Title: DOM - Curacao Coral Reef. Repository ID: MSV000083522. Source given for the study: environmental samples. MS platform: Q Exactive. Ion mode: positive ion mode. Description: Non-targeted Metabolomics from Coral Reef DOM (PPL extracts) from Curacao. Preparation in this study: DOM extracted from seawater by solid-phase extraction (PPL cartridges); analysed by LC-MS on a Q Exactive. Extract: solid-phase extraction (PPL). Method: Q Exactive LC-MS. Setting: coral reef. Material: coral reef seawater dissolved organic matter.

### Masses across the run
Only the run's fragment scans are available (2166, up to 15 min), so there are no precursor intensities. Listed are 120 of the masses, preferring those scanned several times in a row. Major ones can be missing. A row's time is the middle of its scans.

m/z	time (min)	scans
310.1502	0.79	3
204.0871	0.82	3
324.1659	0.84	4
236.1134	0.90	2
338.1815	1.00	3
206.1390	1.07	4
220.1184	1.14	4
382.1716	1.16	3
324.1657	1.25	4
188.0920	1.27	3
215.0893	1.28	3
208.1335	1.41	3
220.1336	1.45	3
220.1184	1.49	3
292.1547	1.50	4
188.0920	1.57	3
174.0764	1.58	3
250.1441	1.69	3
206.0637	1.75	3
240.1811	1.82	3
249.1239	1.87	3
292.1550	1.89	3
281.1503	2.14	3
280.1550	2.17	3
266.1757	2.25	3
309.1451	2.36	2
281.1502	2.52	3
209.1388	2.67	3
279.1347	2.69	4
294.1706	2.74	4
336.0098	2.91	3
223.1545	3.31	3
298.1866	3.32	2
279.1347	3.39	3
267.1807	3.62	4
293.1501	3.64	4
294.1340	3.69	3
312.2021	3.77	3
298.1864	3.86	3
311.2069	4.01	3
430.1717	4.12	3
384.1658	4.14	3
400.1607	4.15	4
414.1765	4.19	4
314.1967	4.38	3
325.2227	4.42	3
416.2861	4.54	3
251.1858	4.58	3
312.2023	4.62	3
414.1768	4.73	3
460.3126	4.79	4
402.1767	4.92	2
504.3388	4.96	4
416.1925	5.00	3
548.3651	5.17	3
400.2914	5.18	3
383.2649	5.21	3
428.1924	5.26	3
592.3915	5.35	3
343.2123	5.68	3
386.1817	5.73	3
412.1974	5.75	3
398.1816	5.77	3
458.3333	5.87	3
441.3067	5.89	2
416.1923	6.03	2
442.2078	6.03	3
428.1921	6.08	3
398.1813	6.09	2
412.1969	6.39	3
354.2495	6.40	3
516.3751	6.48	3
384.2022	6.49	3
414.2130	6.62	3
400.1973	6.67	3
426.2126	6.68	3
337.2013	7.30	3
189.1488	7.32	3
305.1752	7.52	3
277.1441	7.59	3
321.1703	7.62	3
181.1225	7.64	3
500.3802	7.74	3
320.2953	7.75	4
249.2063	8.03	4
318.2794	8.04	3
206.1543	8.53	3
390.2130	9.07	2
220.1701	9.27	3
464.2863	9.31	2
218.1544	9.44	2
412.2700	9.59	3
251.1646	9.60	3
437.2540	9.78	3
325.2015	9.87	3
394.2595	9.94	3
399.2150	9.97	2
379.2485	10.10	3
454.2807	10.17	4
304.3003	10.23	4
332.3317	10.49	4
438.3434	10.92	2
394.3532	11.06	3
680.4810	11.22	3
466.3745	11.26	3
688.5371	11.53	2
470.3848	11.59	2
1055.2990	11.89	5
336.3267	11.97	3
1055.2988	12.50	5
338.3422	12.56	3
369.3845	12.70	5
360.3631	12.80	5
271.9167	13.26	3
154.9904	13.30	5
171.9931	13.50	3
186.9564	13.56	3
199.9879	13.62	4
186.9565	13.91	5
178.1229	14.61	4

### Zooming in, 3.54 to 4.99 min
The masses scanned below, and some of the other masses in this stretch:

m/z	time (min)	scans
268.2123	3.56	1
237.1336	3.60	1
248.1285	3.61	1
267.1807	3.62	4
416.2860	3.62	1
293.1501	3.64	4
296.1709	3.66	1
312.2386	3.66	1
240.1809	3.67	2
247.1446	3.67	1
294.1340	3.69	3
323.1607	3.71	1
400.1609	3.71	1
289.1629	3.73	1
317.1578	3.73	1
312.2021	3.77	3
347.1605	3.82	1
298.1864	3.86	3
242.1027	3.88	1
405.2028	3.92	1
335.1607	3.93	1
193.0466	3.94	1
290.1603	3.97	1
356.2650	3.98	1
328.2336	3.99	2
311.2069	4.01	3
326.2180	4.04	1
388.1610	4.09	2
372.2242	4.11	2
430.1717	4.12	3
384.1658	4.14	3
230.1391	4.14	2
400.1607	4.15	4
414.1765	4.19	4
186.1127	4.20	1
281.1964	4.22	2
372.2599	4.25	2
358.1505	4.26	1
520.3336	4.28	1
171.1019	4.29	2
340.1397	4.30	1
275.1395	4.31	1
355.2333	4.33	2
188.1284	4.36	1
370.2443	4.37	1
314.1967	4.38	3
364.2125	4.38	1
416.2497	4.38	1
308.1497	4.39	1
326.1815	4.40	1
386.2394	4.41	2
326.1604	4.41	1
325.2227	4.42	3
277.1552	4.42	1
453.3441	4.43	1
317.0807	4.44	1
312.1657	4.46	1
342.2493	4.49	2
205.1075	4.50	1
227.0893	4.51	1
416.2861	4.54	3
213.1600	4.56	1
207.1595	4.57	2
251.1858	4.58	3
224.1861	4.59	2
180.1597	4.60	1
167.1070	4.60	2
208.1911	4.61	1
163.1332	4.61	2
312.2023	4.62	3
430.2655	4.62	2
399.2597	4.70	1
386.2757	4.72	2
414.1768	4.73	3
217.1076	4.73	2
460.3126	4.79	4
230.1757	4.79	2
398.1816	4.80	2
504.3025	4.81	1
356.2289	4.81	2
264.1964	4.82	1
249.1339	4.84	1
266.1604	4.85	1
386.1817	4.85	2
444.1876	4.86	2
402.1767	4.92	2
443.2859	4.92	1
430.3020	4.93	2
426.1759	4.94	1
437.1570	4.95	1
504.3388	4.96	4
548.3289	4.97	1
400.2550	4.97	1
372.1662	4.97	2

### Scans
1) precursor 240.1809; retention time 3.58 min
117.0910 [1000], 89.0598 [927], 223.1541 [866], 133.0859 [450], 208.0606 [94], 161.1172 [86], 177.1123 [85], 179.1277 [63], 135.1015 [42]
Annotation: [M+NH4]+ of C10H22O5; best candidate, uncertain: 3,6,9,12-Tetraoxatetradecan-1-ol, CCOCCOCCOCCOCCO. Estimated probability 0.69.
Peak assignments:
  m/z 89.0598 C4H9O2+
  m/z 117.0910 C6H13O2+
  m/z 135.1015 C6H15O3+
  m/z 161.1172 C8H17O3+
  m/z 177.1123 C8H17O4+
  m/z 179.1277 C8H19O4+ (C2H7NO lost)
  m/z 223.1541 C10H23O5+ (NH3 lost)
Candidates for C10H22O5 [M+NH4]+, with the chance of each:
  3,6,9,12-Tetraoxatetradecan-1-ol, CCOCCOCCOCCOCCO, p=69%
  something else, p=31%

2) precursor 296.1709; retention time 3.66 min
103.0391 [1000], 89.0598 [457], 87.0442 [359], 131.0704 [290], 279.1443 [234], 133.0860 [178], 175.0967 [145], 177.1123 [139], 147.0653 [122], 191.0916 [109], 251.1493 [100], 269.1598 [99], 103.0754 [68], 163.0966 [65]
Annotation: [M+NH4]+ of C12H22O7; best candidate, uncertain: 1,4,7,10,13,16-hexaoxacyclooctadecan-2-one, O=C1COCCOCCOCCOCCOCCO1. Estimated probability 0.66.
Peak assignments:
  m/z 87.0442 C4H7O2+
  m/z 89.0598 C4H9O2+
  m/z 103.0391 C4H7O3+
  m/z 103.0754 C5H11O2+
  m/z 131.0704 C6H11O3+
  m/z 133.0860 C6H13O3+
  m/z 147.0653 C6H11O4+
  m/z 163.0966 C7H15O4+
  m/z 175.0967 C8H15O4+
  m/z 177.1123 C8H17O4+
  m/z 191.0916 C8H15O5+
  m/z 251.1493 C11H23O6+ (CH3NO lost)
  m/z 269.1598 C11H25O7+ (HCN lost)
  m/z 279.1443 C12H23O7+ (NH3 lost)
Candidates for C12H22O7 [M+NH4]+, with the chance of each:
  1,4,7,10,13,16-hexaoxacyclooctadecan-2-one, O=C1COCCOCCOCCOCCOCCO1, p=66%
  something else, p=34%

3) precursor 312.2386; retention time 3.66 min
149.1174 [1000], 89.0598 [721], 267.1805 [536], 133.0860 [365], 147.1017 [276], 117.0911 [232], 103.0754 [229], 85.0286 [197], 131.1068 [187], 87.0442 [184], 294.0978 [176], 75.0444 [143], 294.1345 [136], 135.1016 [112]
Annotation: Ion C14H34NO6+, likely [M+NH4]+ of C14H30O6; structure open. Estimated probability 0.77.
Peak assignments:
  m/z 75.0444 C3H7O2+
  m/z 85.0286 C4H5O2+
  m/z 87.0442 C4H7O2+
  m/z 89.0598 C4H9O2+
  m/z 103.0754 C5H11O2+
  m/z 117.0911 C6H13O2+
  m/z 131.1068 C7H15O2+
  m/z 133.0860 C6H13O3+
  m/z 135.1016 C6H15O3+
  m/z 147.1017 C7H15O3+
  m/z 149.1174 C7H17O3+
  m/z 267.1805 C12H27O6+ (C2H7N lost)

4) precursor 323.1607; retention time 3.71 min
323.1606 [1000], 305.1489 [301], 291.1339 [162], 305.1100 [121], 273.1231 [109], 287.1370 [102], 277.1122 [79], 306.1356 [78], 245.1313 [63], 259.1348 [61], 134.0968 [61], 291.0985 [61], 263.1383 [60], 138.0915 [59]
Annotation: Tentative composition C16H23N2O5+. Estimated probability 0.81.
Peak assignments:
  m/z 134.0968 C9H12N+
  m/z 138.0915 C8H12NO+
  m/z 273.1231 C15H17N2O3+
  m/z 291.1339 C15H19N2O4+ (CH4O lost)
  m/z 323.1606 C16H23N2O5+ precursor

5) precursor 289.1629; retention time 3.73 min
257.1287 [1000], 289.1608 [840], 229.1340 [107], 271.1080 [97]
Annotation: Composition C12H26NaO6+; not identified further. Another ion of the same compound would help confirm this. Some main peaks are unassigned, so the spectrum may be mixed.

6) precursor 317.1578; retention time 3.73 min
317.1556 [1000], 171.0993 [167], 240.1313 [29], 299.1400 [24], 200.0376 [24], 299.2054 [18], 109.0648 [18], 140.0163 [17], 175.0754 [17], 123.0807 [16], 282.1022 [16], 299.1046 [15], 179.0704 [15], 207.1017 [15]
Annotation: Losses from the precursor: C6H10O4 to 171.0993. By mass alone: 123.0807 C8H11O+, 109.0648 C7H9O+.

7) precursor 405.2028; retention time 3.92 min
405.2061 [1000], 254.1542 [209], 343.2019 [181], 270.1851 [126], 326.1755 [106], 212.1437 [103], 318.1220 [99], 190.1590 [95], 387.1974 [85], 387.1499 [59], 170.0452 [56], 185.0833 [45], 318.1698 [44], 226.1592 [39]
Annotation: By mass alone: 170.0452 C7H8NO4+. Ranked ion formulas (unconfirmed): C21H29N2O6+ 0.45.

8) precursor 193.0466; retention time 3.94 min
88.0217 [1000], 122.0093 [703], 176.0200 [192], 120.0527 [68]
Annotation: [M+H]+ of C6H12N2OS2, probably (3-amino-3-oxopropyl) N,N-dimethylcarbamodithioate, CN(C)C(=S)SCCC(N)=O. Estimated probability 0.72. Class: Carboxylic acids and derivatives.
Peak assignments:
  m/z 88.0217 C3H6NS+
  m/z 122.0093 C3H8NS2+ (C3H5NO lost)
  m/z 176.0200 C6H10NOS2+ (NH3 lost)
Candidates for C6H12N2OS2 [M+H]+, with the chance of each:
  (3-amino-3-oxopropyl) N,N-dimethylcarbamodithioate, CN(C)C(=S)SCCC(N)=O, p=72%
  something else, p=28%

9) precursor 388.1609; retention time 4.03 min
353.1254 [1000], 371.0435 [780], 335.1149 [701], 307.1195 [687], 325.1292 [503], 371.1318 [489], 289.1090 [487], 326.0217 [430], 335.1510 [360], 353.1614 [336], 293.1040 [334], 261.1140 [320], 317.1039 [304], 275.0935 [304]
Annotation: Composition C17H26NO9+; not identified further. A better scan would help confirm this.

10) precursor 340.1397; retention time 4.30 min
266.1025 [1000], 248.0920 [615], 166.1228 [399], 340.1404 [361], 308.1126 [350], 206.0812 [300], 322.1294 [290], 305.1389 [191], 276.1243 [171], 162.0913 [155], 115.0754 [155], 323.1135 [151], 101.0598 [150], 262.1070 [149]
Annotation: Composition C16H22NO7+; not identified further. Estimated probability 1.00.
Peak assignments:
  m/z 101.0598 C5H9O2+
  m/z 115.0754 C6H11O2+
  m/z 162.0913 C10H12NO+
  m/z 166.1228 C10H16NO+
  m/z 206.0812 C11H12NO3+
  m/z 248.0920 C13H14NO4+ (C3H8O3 lost)
  m/z 262.1070 C14H16NO4+ (C2H6O3 lost)
  m/z 266.1025 C13H16NO5+ (C3H6O2 lost)
  m/z 276.1243 C15H18NO4+ (CH2O2 + H2O lost)
  m/z 308.1126 C15H18NO6+ (CH4O lost)
  m/z 322.1294 C16H20NO6+ (H2O lost)
  m/z 323.1135 C16H19O7+ (NH3 lost)
  m/z 340.1404 C16H22NO7+ precursor

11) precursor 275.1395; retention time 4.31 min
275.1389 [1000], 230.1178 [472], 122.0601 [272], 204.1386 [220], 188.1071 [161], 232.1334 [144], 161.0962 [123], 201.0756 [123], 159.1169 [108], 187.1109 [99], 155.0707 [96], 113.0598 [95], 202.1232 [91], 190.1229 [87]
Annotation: Composition C15H19N2O3+; not identified further. Estimated probability 1.00.
Peak assignments:
  m/z 113.0598 C6H9O2+
  m/z 122.0601 C7H8NO+
  m/z 155.0707 C8H11O3+
  m/z 159.1169 C12H15+
  m/z 161.0962 C11H13O+
  m/z 188.1071 C12H14NO+ (C3H5NO2 lost)
  m/z 190.1229 C12H16NO+ (C3H3NO2 lost)
  m/z 202.1232 C13H16NO+ (C2H3NO2 lost)
  m/z 204.1386 C13H18NO+ (C2HNO2 lost)
  m/z 230.1178 C14H16NO2+ (CH3NO lost)
  m/z 232.1334 C14H18NO2+ (HNCO lost)
  m/z 275.1389 C15H19N2O3+ precursor

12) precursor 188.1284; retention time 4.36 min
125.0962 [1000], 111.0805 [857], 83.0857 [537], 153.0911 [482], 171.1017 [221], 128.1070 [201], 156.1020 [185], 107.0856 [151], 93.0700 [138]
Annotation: Composition C9H18NO3+; not identified further. Estimated probability 1.00.
Peak assignments:
  m/z 83.0857 C6H11+
  m/z 93.0700 C7H9+
  m/z 107.0856 C8H11+
  m/z 111.0805 C7H11O+ (C2H7NO2 lost)
  m/z 125.0962 C8H13O+ (CH5NO2 lost)
  m/z 128.1070 C7H14NO+ (C2H4O2 lost)
  m/z 153.0911 C9H13O2+ (H2O + NH3 lost)
  m/z 156.1020 C8H14NO2+ (CH4O lost)
  m/z 171.1017 C9H15O3+ (NH3 lost)

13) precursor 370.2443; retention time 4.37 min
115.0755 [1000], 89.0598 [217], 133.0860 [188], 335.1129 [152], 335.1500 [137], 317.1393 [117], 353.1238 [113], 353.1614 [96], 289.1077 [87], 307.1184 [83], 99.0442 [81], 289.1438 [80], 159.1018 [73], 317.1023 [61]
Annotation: Ion C16H36NO8+, likely [M+NH4]+ of C16H32O8; structure open. Estimated probability 0.96.
Peak assignments:
  m/z 89.0598 C4H9O2+
  m/z 99.0442 C5H7O2+
  m/z 115.0755 C6H11O2+
  m/z 133.0860 C6H13O3+
  m/z 159.1018 C8H15O3+

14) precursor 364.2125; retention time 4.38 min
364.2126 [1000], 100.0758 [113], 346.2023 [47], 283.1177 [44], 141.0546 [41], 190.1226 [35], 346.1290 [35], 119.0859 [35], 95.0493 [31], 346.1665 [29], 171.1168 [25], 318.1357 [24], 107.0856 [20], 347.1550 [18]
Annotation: Composition C20H30NO5+; not identified further. Estimated probability 0.97.
Peak assignments:
  m/z 95.0493 C6H7O+
  m/z 100.0758 C5H10NO+
  m/z 107.0856 C8H11+
  m/z 119.0859 C9H11+
  m/z 141.0546 C7H9O3+
  m/z 171.1168 C13H15+
  m/z 190.1226 C12H16NO+
  m/z 346.2023 C20H28NO4+ (H2O lost)
  m/z 364.2126 C20H30NO5+ precursor

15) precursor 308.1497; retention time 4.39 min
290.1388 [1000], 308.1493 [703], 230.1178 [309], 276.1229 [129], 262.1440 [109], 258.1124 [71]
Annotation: Composition C16H22NO5+; not identified further. Estimated probability 1.00.
Peak assignments:
  m/z 230.1178 C14H16NO2+ (C2H6O3 lost)
  m/z 258.1124 C15H16NO3+
  m/z 262.1440 C15H20NO3+ (CH2O2 lost)
  m/z 276.1229 C15H18NO4+ (CH4O lost)
  m/z 290.1388 C16H20NO4+ (H2O lost)
  m/z 308.1493 C16H22NO5+ precursor

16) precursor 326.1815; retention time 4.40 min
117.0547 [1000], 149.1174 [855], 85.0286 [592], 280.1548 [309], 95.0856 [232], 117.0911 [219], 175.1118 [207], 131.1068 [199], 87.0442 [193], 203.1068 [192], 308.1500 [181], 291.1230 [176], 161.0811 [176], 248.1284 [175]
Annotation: Ion C13H28NO8+, likely [M+NH4]+ of C13H24O8; structure open. Estimated probability 0.81.
Peak assignments:
  m/z 85.0286 C4H5O2+
  m/z 87.0442 C4H7O2+
  m/z 95.0856 C7H11+
  m/z 117.0547 C5H9O3+
  m/z 117.0911 C6H13O2+
  m/z 131.1068 C7H15O2+
  m/z 149.1174 C7H17O3+
  m/z 161.0811 C7H13O4+
  m/z 175.1118 C12H15O+

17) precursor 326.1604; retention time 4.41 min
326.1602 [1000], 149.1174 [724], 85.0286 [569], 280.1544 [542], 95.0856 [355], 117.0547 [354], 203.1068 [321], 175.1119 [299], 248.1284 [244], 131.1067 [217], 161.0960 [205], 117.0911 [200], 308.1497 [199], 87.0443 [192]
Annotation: Composition C16H24NO6+; not identified further. Estimated probability 0.99.
Peak assignments:
  m/z 85.0286 C4H5O2+
  m/z 87.0443 C4H7O2+
  m/z 95.0856 C7H11+
  m/z 117.0547 C5H9O3+
  m/z 117.0911 C6H13O2+
  m/z 131.1067 C7H15O2+
  m/z 149.1174 C7H17O3+
  m/z 161.0960 C11H13O+
  m/z 175.1119 C12H15O+
  m/z 203.1068 C13H15O2+
  m/z 248.1284 C14H18NO3+ (C2H6O3 lost)
  m/z 280.1544 C15H22NO4+ (CH2O2 lost)
  m/z 308.1497 C16H22NO5+ (H2O lost)
  m/z 326.1602 C16H24NO6+ precursor

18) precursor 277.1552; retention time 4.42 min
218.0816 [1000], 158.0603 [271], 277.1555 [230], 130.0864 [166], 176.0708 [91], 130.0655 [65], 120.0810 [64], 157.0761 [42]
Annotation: Ion C15H21N2O3+, likely [M+H]+ of C15H20N2O3; structure open. Estimated probability 0.86.
Peak assignments:
  m/z 120.0810 C8H10N+
  m/z 130.0655 C9H8N+
  m/z 130.0864 C6H12NO2+
  m/z 157.0761 C10H9N2+
  m/z 158.0603 C10H8NO+
  m/z 176.0708 C10H10NO2+
  m/z 218.0816 C12H12NO3+ (C3H9N lost)
  m/z 277.1555 C15H21N2O3+ precursor

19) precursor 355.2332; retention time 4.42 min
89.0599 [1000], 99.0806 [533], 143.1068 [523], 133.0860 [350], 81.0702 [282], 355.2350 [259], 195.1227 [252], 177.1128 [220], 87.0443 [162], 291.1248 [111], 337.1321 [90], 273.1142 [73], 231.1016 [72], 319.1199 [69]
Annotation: Ion C16H35O8+, likely [M+H]+ of C16H34O8; structure open. Estimated probability 0.96.
Peak assignments:
  m/z 81.0702 C6H9+
  m/z 87.0443 C4H7O2+
  m/z 89.0599 C4H9O2+
  m/z 99.0806 C6H11O+
  m/z 133.0860 C6H13O3+
  m/z 143.1068 C8H15O2+
  m/z 177.1128 C8H17O4+
  m/z 195.1227 C8H19O5+
  m/z 355.2350 C16H35O8+ precursor

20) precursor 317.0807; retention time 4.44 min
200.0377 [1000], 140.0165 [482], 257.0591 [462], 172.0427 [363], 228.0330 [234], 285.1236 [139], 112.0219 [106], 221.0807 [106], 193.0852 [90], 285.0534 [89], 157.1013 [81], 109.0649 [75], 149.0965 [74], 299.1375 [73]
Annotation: Ion C12H17N2O6S+, likely [M+H]+ of C12H16N2O6S; structure open. Estimated probability 0.87.
Peak assignments:
  m/z 109.0649 C7H9O+
  m/z 112.0219 C5H6NS+
  m/z 140.0165 C6H6NOS+
  m/z 149.0965 C10H13O+
  m/z 157.1013 C12H13+
  m/z 172.0427 C7H10NO2S+
  m/z 193.0852 C11H13O3+
  m/z 200.0377 C8H10NO3S+
  m/z 221.0807 C12H13O4+ (H4N2O2S lost)
  m/z 228.0330 C9H10NO4S+ (C3H7NO2 lost)
  m/z 257.0591 C10H13N2O4S+ (C2H4O2 lost)
  m/z 285.0534 C11H13N2O5S+ (CH4O lost)

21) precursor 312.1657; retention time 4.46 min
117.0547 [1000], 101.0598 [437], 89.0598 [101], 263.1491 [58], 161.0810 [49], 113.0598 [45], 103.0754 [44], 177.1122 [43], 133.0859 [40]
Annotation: Ion C12H26NO8+, likely [M+NH4]+ of C12H22O8; structure open. Estimated probability 0.97.
Peak assignments:
  m/z 89.0598 C4H9O2+
  m/z 101.0598 C5H9O2+
  m/z 103.0754 C5H11O2+
  m/z 113.0598 C6H9O2+
  m/z 117.0547 C5H9O3+
  m/z 133.0859 C6H13O3+
  m/z 161.0810 C7H13O4+
  m/z 177.1122 C8H17O4+

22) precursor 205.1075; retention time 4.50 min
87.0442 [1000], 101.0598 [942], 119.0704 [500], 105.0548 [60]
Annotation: Ion C9H17O5+, likely [M+H]+ of C9H16O5; structure open. Estimated probability 0.99.
Peak assignments:
  m/z 87.0442 C4H7O2+
  m/z 101.0598 C5H9O2+
  m/z 105.0548 C4H9O3+
  m/z 119.0704 C5H11O3+ (C4H6O2 lost)

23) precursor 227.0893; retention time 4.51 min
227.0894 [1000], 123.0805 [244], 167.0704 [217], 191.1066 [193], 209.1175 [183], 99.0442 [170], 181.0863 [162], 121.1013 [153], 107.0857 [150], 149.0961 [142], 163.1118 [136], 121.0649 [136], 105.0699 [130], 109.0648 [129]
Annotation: Elutes with scan 22, and the two masses fit one molecule, C9H16O5, as [M+H]+ there and [M+Na]+ here. So this ion is probably C9H16NaO5+.
Peak assignments:
  m/z 99.0442 C5H7O2+
  m/z 105.0699 C8H9+
  m/z 107.0857 C8H11+
  m/z 109.0648 C7H9O+
  m/z 121.0649 C8H9O+
  m/z 123.0805 C8H11O+
  m/z 167.0704 C9H11O3+
  m/z 227.0894 C9H16NaO5+ precursor

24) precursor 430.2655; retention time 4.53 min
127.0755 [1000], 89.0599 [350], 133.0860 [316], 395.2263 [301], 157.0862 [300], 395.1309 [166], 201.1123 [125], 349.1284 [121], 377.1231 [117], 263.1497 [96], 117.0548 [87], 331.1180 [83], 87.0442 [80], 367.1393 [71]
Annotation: Ion C18H40NO10+, likely [M+NH4]+ of C18H36O10; structure open. Estimated probability 0.96.
Peak assignments:
  m/z 87.0442 C4H7O2+
  m/z 89.0599 C4H9O2+
  m/z 117.0548 C5H9O3+
  m/z 127.0755 C7H11O2+
  m/z 133.0860 C6H13O3+
  m/z 157.0862 C8H13O3+
  m/z 201.1123 C10H17O4+

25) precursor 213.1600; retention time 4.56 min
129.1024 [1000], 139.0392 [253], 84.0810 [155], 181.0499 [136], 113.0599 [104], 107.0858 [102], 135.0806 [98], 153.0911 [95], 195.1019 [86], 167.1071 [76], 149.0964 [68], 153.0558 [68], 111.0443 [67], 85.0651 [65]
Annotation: Ion C11H21N2O2+, likely [M+H]+ of C11H20N2O2; structure open. Estimated probability 0.85.
Peak assignments:
  m/z 84.0810 C5H10N+
  m/z 85.0651 C5H9O+
  m/z 107.0858 C8H11+
  m/z 111.0443 C6H7O2+
  m/z 113.0599 C6H9O2+
  m/z 129.1024 C6H13N2O+ (C5H8O lost)
  m/z 135.0806 C9H11O+
  m/z 149.0964 C10H13O+
  m/z 153.0911 C9H13O2+ (C2H8N2 lost)
  m/z 167.1071 C10H15O2+ (CH6N2 lost)

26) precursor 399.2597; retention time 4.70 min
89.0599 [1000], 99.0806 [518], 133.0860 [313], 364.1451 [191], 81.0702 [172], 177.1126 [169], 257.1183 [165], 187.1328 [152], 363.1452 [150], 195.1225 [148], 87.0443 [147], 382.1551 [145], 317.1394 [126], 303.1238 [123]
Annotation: Ion C18H39O9+, likely [M+H]+ of C18H38O9; structure open. Estimated probability 0.91.
Peak assignments:
  m/z 81.0702 C6H9+
  m/z 87.0443 C4H7O2+
  m/z 89.0599 C4H9O2+
  m/z 99.0806 C6H11O+
  m/z 133.0860 C6H13O3+
  m/z 177.1126 C8H17O4+
  m/z 187.1328 C10H19O3+
  m/z 195.1225 C8H19O5+

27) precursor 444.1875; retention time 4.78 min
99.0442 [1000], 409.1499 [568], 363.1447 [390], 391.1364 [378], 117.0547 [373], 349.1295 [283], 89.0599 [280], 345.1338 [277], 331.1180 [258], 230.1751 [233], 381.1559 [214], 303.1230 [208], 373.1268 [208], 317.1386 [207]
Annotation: Composition C20H30NO10+; not identified further. Estimated probability 1.00.
Peak assignments:
  m/z 89.0599 C4H9O2+
  m/z 99.0442 C5H7O2+
  m/z 117.0547 C5H9O3+
  m/z 230.1751 C12H24NO3+
  m/z 303.1230 C17H19O5+
  m/z 317.1386 C18H21O5+
  m/z 331.1180 C18H19O6+
  m/z 345.1338 C19H21O6+
  m/z 349.1295 C18H21O7+
  m/z 363.1447 C19H23O7+
  m/z 381.1559 C19H25O8+ (CH5NO2 lost)
  m/z 409.1499 C20H25O9+ (H2O + NH3 lost)

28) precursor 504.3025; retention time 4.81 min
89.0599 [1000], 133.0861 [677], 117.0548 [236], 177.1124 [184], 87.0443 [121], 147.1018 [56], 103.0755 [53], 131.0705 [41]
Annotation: Ion C21H46NO12+, likely [M+NH4]+ of C21H42O12; structure open. Estimated probability 0.96.
Peak assignments:
  m/z 87.0443 C4H7O2+
  m/z 89.0599 C4H9O2+
  m/z 103.0755 C5H11O2+
  m/z 117.0548 C5H9O3+
  m/z 131.0705 C6H11O3+
  m/z 133.0861 C6H13O3+
  m/z 147.1018 C7H15O3+
  m/z 177.1124 C8H17O4+
Candidates for C21H42O12 [M+NH4]+, with the chance of each:
  O=C(O)CCOCCOCCOCCOCCOCCOCCOCCOCCOCCO, p=15%
  COC(=O)COCCOCCOCCOCCOCCOCCOCCOCCOCCO, p=7%
  something else, p=78%

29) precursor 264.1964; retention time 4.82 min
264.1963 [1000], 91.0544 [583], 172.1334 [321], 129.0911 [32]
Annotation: Ion C16H26NO2+, likely [M]+ of C16H26NO2; structure open. Estimated probability 0.93.
Peak assignments:
  m/z 91.0544 C7H7+
  m/z 129.0911 C7H13O2+
  m/z 172.1334 C9H18NO2+ (C7H8 lost)
  m/z 264.1963 C16H26NO2+ precursor
Candidates, with the chance of each:
  COC(=O)CCCCC[N+](C)(C)Cc1ccccc1 as [M]+ (in silico), p=21%
  methyl 6-[benzyl(ethyl)amino]hexanoate, CCN(CCCCCC(=O)OC)Cc1ccccc1 as [M+H]+, p=9%
  something else, p=70%

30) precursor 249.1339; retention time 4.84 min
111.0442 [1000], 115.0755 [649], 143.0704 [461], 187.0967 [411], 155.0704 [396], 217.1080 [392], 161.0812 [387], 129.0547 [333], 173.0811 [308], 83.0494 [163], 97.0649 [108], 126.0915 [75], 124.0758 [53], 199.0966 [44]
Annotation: Ion C11H21O6+, likely [M+H]+ of C11H20O6; structure open. Estimated probability 0.99.
Peak assignments:
  m/z 83.0494 C5H7O+
  m/z 97.0649 C6H9O+
  m/z 111.0442 C6H7O2+
  m/z 115.0755 C6H11O2+
  m/z 129.0547 C6H9O3+
  m/z 143.0704 C7H11O3+
  m/z 155.0704 C8H11O3+
  m/z 161.0812 C7H13O4+ (C4H8O2 lost)
  m/z 173.0811 C8H13O4+ (C3H8O2 lost)
  m/z 187.0967 C9H15O4+ (C2H6O2 lost)
  m/z 199.0966 C10H15O4+
  m/z 217.1080 C10H17O5+ (CH4O lost)
Candidates for C11H20O6 [M+H]+, with the chance of each:
  6-O-[2-(2-hydroxyethoxy)ethyl] 1-O-methyl hexanedioate, COC(=O)CCCCC(=O)OCCOCCO (in silico), p=13%
  O=C(O)CCCCCC(=O)OCCOCCO (in silico), p=4%
  something else, p=83%

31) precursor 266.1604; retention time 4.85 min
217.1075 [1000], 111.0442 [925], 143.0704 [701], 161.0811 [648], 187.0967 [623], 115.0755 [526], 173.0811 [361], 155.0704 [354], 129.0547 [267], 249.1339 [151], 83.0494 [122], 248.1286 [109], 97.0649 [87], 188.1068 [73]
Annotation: Comes out with scan 30, and the two masses fit one molecule, C11H20O6, as [M+H]+ there and [M+NH4]+ here. The ion is then C11H24NO6+.
Peak assignments:
  m/z 83.0494 C5H7O+
  m/z 97.0649 C6H9O+
  m/z 111.0442 C6H7O2+
  m/z 115.0755 C6H11O2+
  m/z 129.0547 C6H9O3+
  m/z 143.0704 C7H11O3+
  m/z 155.0704 C8H11O3+
  m/z 161.0811 C7H13O4+
  m/z 173.0811 C8H13O4+
  m/z 187.0967 C9H15O4+
  m/z 217.1075 C10H17O5+
  m/z 249.1339 C11H21O6+ (NH3 lost)
Candidates for C11H20O6 [M+NH4]+, with the chance of each:
  6-O-[2-(2-hydroxyethoxy)ethyl] 1-O-methyl hexanedioate, COC(=O)CCCCC(=O)OCCOCCO (in silico), p=15%
  O=C(O)CCCCCC(=O)OCCOCCO (in silico), p=3%
  something else, p=82%

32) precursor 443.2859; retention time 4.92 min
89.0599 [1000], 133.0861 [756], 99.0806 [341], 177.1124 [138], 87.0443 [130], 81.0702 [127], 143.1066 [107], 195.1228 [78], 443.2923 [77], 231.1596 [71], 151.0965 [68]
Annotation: Ion C20H43O10+, likely [M+H]+ of C20H42O10; structure open. Estimated probability 0.96.
Peak assignments:
  m/z 81.0702 C6H9+
  m/z 87.0443 C4H7O2+
  m/z 89.0599 C4H9O2+
  m/z 99.0806 C6H11O+
  m/z 133.0861 C6H13O3+
  m/z 143.1066 C8H15O2+
  m/z 151.0965 C6H15O4+
  m/z 177.1124 C8H17O4+
  m/z 195.1228 C8H19O5+
  m/z 231.1596 C12H23O4+
Candidates for C20H42O10 [M+H]+, with the chance of each:
  CCC(CO)(COCCOCCOCCO)COCCOCCOCCOCCO (in silico), p=8%
  CCC(COCCOCCO)(COCCOCCO)COCCOCCOCCO, p=7%
  CCC(O)COCCOCCOCCOCCOCCOCCOCCOCCO, p=4%
  OCCOCCOCCOCCOCCCCC(O)COCCOCCOCCO (in silico), p=3%
  something else, p=78%

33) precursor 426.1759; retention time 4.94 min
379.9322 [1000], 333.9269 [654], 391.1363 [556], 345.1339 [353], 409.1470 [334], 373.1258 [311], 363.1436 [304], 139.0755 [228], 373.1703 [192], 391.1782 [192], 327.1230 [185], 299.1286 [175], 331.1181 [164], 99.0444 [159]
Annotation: Tentative composition C20H28NO9+. Another ion of the same compound would help confirm this.

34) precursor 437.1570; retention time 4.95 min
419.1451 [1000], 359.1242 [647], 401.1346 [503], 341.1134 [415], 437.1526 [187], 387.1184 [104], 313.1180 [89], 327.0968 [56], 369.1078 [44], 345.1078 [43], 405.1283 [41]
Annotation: Losses from the precursor: H2O to 419.1451, 2 H2O to 401.1346. Ranked ion formulas (unconfirmed): C20H25N2O9+ 0.55. If right, neutral C20H24N2O9, [M+H]+. Under C20H25N2O9+: peaks explained: 419.1451 C20H23N2O8+, 401.1346 C20H21N2O7+, 387.1184 C19H19N2O7+, 369.1078 C19H17N2O6+, 359.1242 C18H19N2O6+, 345.1078 C17H17N2O6+, 341.1134 C18H17N2O5+, 313.1180 C17H17N2O4+.

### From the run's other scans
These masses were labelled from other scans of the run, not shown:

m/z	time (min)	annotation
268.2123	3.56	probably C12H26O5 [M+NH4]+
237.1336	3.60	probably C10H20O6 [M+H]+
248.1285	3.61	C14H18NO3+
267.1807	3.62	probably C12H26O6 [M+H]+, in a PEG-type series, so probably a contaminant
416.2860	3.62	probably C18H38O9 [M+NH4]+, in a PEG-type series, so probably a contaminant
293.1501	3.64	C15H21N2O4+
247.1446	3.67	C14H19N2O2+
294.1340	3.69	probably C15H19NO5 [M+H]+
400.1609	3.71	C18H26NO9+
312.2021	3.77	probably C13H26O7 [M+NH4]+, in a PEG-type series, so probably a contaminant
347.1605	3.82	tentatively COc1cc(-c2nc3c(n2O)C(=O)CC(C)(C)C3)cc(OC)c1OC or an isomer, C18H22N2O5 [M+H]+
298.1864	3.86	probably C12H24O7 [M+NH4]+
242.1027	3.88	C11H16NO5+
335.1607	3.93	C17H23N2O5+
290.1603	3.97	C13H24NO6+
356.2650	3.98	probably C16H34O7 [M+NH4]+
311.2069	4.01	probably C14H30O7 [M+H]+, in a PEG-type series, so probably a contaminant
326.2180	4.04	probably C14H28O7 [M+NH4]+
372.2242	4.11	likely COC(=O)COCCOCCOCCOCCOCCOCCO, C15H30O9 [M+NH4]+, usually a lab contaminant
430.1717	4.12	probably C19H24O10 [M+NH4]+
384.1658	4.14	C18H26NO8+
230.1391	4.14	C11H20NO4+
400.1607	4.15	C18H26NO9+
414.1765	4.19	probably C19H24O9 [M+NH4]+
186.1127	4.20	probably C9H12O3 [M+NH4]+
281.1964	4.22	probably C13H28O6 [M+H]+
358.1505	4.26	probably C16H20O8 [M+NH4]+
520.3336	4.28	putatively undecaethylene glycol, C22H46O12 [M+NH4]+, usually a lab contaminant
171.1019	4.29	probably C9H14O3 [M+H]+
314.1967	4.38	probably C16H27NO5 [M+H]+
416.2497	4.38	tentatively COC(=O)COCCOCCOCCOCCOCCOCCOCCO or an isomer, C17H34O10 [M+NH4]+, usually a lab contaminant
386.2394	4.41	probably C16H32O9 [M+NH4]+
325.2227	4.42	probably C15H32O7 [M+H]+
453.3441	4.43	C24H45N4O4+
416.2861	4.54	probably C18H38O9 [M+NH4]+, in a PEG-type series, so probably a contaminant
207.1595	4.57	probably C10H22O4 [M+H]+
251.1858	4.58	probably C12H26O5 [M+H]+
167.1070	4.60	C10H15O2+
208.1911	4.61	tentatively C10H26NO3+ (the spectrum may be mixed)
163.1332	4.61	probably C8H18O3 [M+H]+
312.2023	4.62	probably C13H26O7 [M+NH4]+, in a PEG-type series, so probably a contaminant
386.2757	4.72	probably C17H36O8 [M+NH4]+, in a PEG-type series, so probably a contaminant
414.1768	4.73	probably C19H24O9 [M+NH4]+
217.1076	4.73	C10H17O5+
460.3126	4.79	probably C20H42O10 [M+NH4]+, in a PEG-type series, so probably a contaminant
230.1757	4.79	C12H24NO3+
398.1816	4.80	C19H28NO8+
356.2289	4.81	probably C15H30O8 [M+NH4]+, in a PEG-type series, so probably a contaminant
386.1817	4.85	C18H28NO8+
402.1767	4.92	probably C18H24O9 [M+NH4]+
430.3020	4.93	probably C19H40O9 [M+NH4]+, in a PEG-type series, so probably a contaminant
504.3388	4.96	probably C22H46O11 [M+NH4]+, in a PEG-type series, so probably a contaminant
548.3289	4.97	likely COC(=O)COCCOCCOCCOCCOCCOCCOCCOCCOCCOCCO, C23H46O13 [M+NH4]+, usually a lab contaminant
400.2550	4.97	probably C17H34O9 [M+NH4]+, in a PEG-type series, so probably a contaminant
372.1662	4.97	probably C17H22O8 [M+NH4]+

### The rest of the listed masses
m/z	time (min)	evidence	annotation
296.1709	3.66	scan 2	tentatively 1,4,7,10,13,16-hexaoxacyclooctadecan-2-one, C12H22O7 [M+NH4]+, usually a lab contaminant
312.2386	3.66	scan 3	probably C14H30O6 [M+NH4]+
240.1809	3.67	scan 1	tentatively 3,6,9,12-Tetraoxatetradecan-1-ol, C10H22O5 [M+NH4]+, usually a lab contaminant
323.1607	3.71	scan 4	tentatively C16H23N2O5+
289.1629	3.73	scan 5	probably C12H26NaO6+ (the spectrum may be mixed)
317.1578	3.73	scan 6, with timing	probably [M+Na]+ of the molecule that gives 312.2021 (C13H26O7), in a PEG-type series, so probably a contaminant
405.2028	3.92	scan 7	not assigned
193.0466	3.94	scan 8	likely (3-amino-3-oxopropyl) N,N-dimethylcarbamodithioate, C6H12N2OS2 [M+H]+, usually a lab contaminant
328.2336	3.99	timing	probably [M+NH4]+ of the molecule that gives 311.2069 (C14H30O7), in a PEG-type series, so probably a contaminant
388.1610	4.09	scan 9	probably C17H26NO9+
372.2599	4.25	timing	probably [M+NH4]+ of the molecule that gives 355.2333 (C16H34O8), in a PEG-type series, so probably a contaminant
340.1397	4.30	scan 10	C16H22NO7+
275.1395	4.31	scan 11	C15H19N2O3+
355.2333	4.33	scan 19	probably C16H34O8 [M+H]+, in a PEG-type series, so probably a contaminant
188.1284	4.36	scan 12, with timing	probably [M+NH4]+ of the molecule that gives 171.1019 (C9H14O3)
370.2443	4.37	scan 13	probably C16H32O8 [M+NH4]+
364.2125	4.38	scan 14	C20H30NO5+
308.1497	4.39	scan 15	C16H22NO5+
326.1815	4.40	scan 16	probably C13H24O8 [M+NH4]+
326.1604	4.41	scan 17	C16H24NO6+
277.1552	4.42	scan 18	probably C15H20N2O3 [M+H]+
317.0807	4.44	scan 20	probably C12H16N2O6S [M+H]+
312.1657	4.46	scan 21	probably C12H22O8 [M+NH4]+
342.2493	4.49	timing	probably [M+NH4]+ of the molecule that gives 325.2227 (C15H32O7)
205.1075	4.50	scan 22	probably C9H16O5 [M+H]+
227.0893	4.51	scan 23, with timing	probably [M+Na]+ of the molecule that gives 205.1075 (C9H16O5)
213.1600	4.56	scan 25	probably C11H20N2O2 [M+H]+
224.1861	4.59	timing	probably [M+NH4]+ of the molecule that gives 207.1595 (C10H22O4)
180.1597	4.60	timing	probably [M+NH4]+ of the molecule that gives 163.1332 (C8H18O3)
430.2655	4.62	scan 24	probably C18H36O10 [M+NH4]+
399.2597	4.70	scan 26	probably C18H38O9 [M+H]+, in a PEG-type series, so probably a contaminant
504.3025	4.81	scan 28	probably C21H42O12 [M+NH4]+, in a PEG-type series, so probably a contaminant
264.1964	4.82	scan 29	probably C16H26NO2 [M]+
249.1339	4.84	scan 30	probably C11H20O6 [M+H]+
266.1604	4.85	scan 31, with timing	probably [M+NH4]+ of the molecule that gives 249.1339 (C11H20O6)
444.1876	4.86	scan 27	C20H30NO10+
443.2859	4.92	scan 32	probably C20H42O10 [M+H]+, in a PEG-type series, so probably a contaminant
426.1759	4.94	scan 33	tentatively C20H28NO9+
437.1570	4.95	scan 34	not assigned

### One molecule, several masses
- At 3.77 min, 2 masses probably come from one molecule, C13H26O7, in a PEG-type series, so probably a contaminant: 312.2021 [M+NH4]+ and 317.1578 [M+Na]+.
- At 4.01 min, 2 masses probably come from one molecule, C14H30O7, in a PEG-type series, so probably a contaminant: 311.2069 [M+H]+ and 328.2336 [M+NH4]+.
- At 4.29 min, 2 masses probably come from one molecule, C9H14O3: 171.1019 [M+H]+ and 188.1284 [M+NH4]+.
- At 4.33 min, 2 masses probably come from one molecule, C16H34O8, in a PEG-type series, so probably a contaminant: 355.2333 [M+H]+ and 372.2599 [M+NH4]+.
- At 4.42 min, 2 masses probably come from one molecule, C15H32O7: 325.2227 [M+H]+ and 342.2493 [M+NH4]+.
- At 4.50 min, 2 masses probably come from one molecule, C9H16O5: 205.1075 [M+H]+ and 227.0893 [M+Na]+.
- At 4.57 min, 2 masses probably come from one molecule, C10H22O4: 207.1595 [M+H]+ and 224.1861 [M+NH4]+.
- At 4.61 min, 2 masses probably come from one molecule, C8H18O3: 163.1332 [M+H]+ and 180.1597 [M+NH4]+.
- At 4.84 min, 2 masses probably come from one molecule, C11H20O6: 249.1339 [M+H]+ and 266.1604 [M+NH4]+.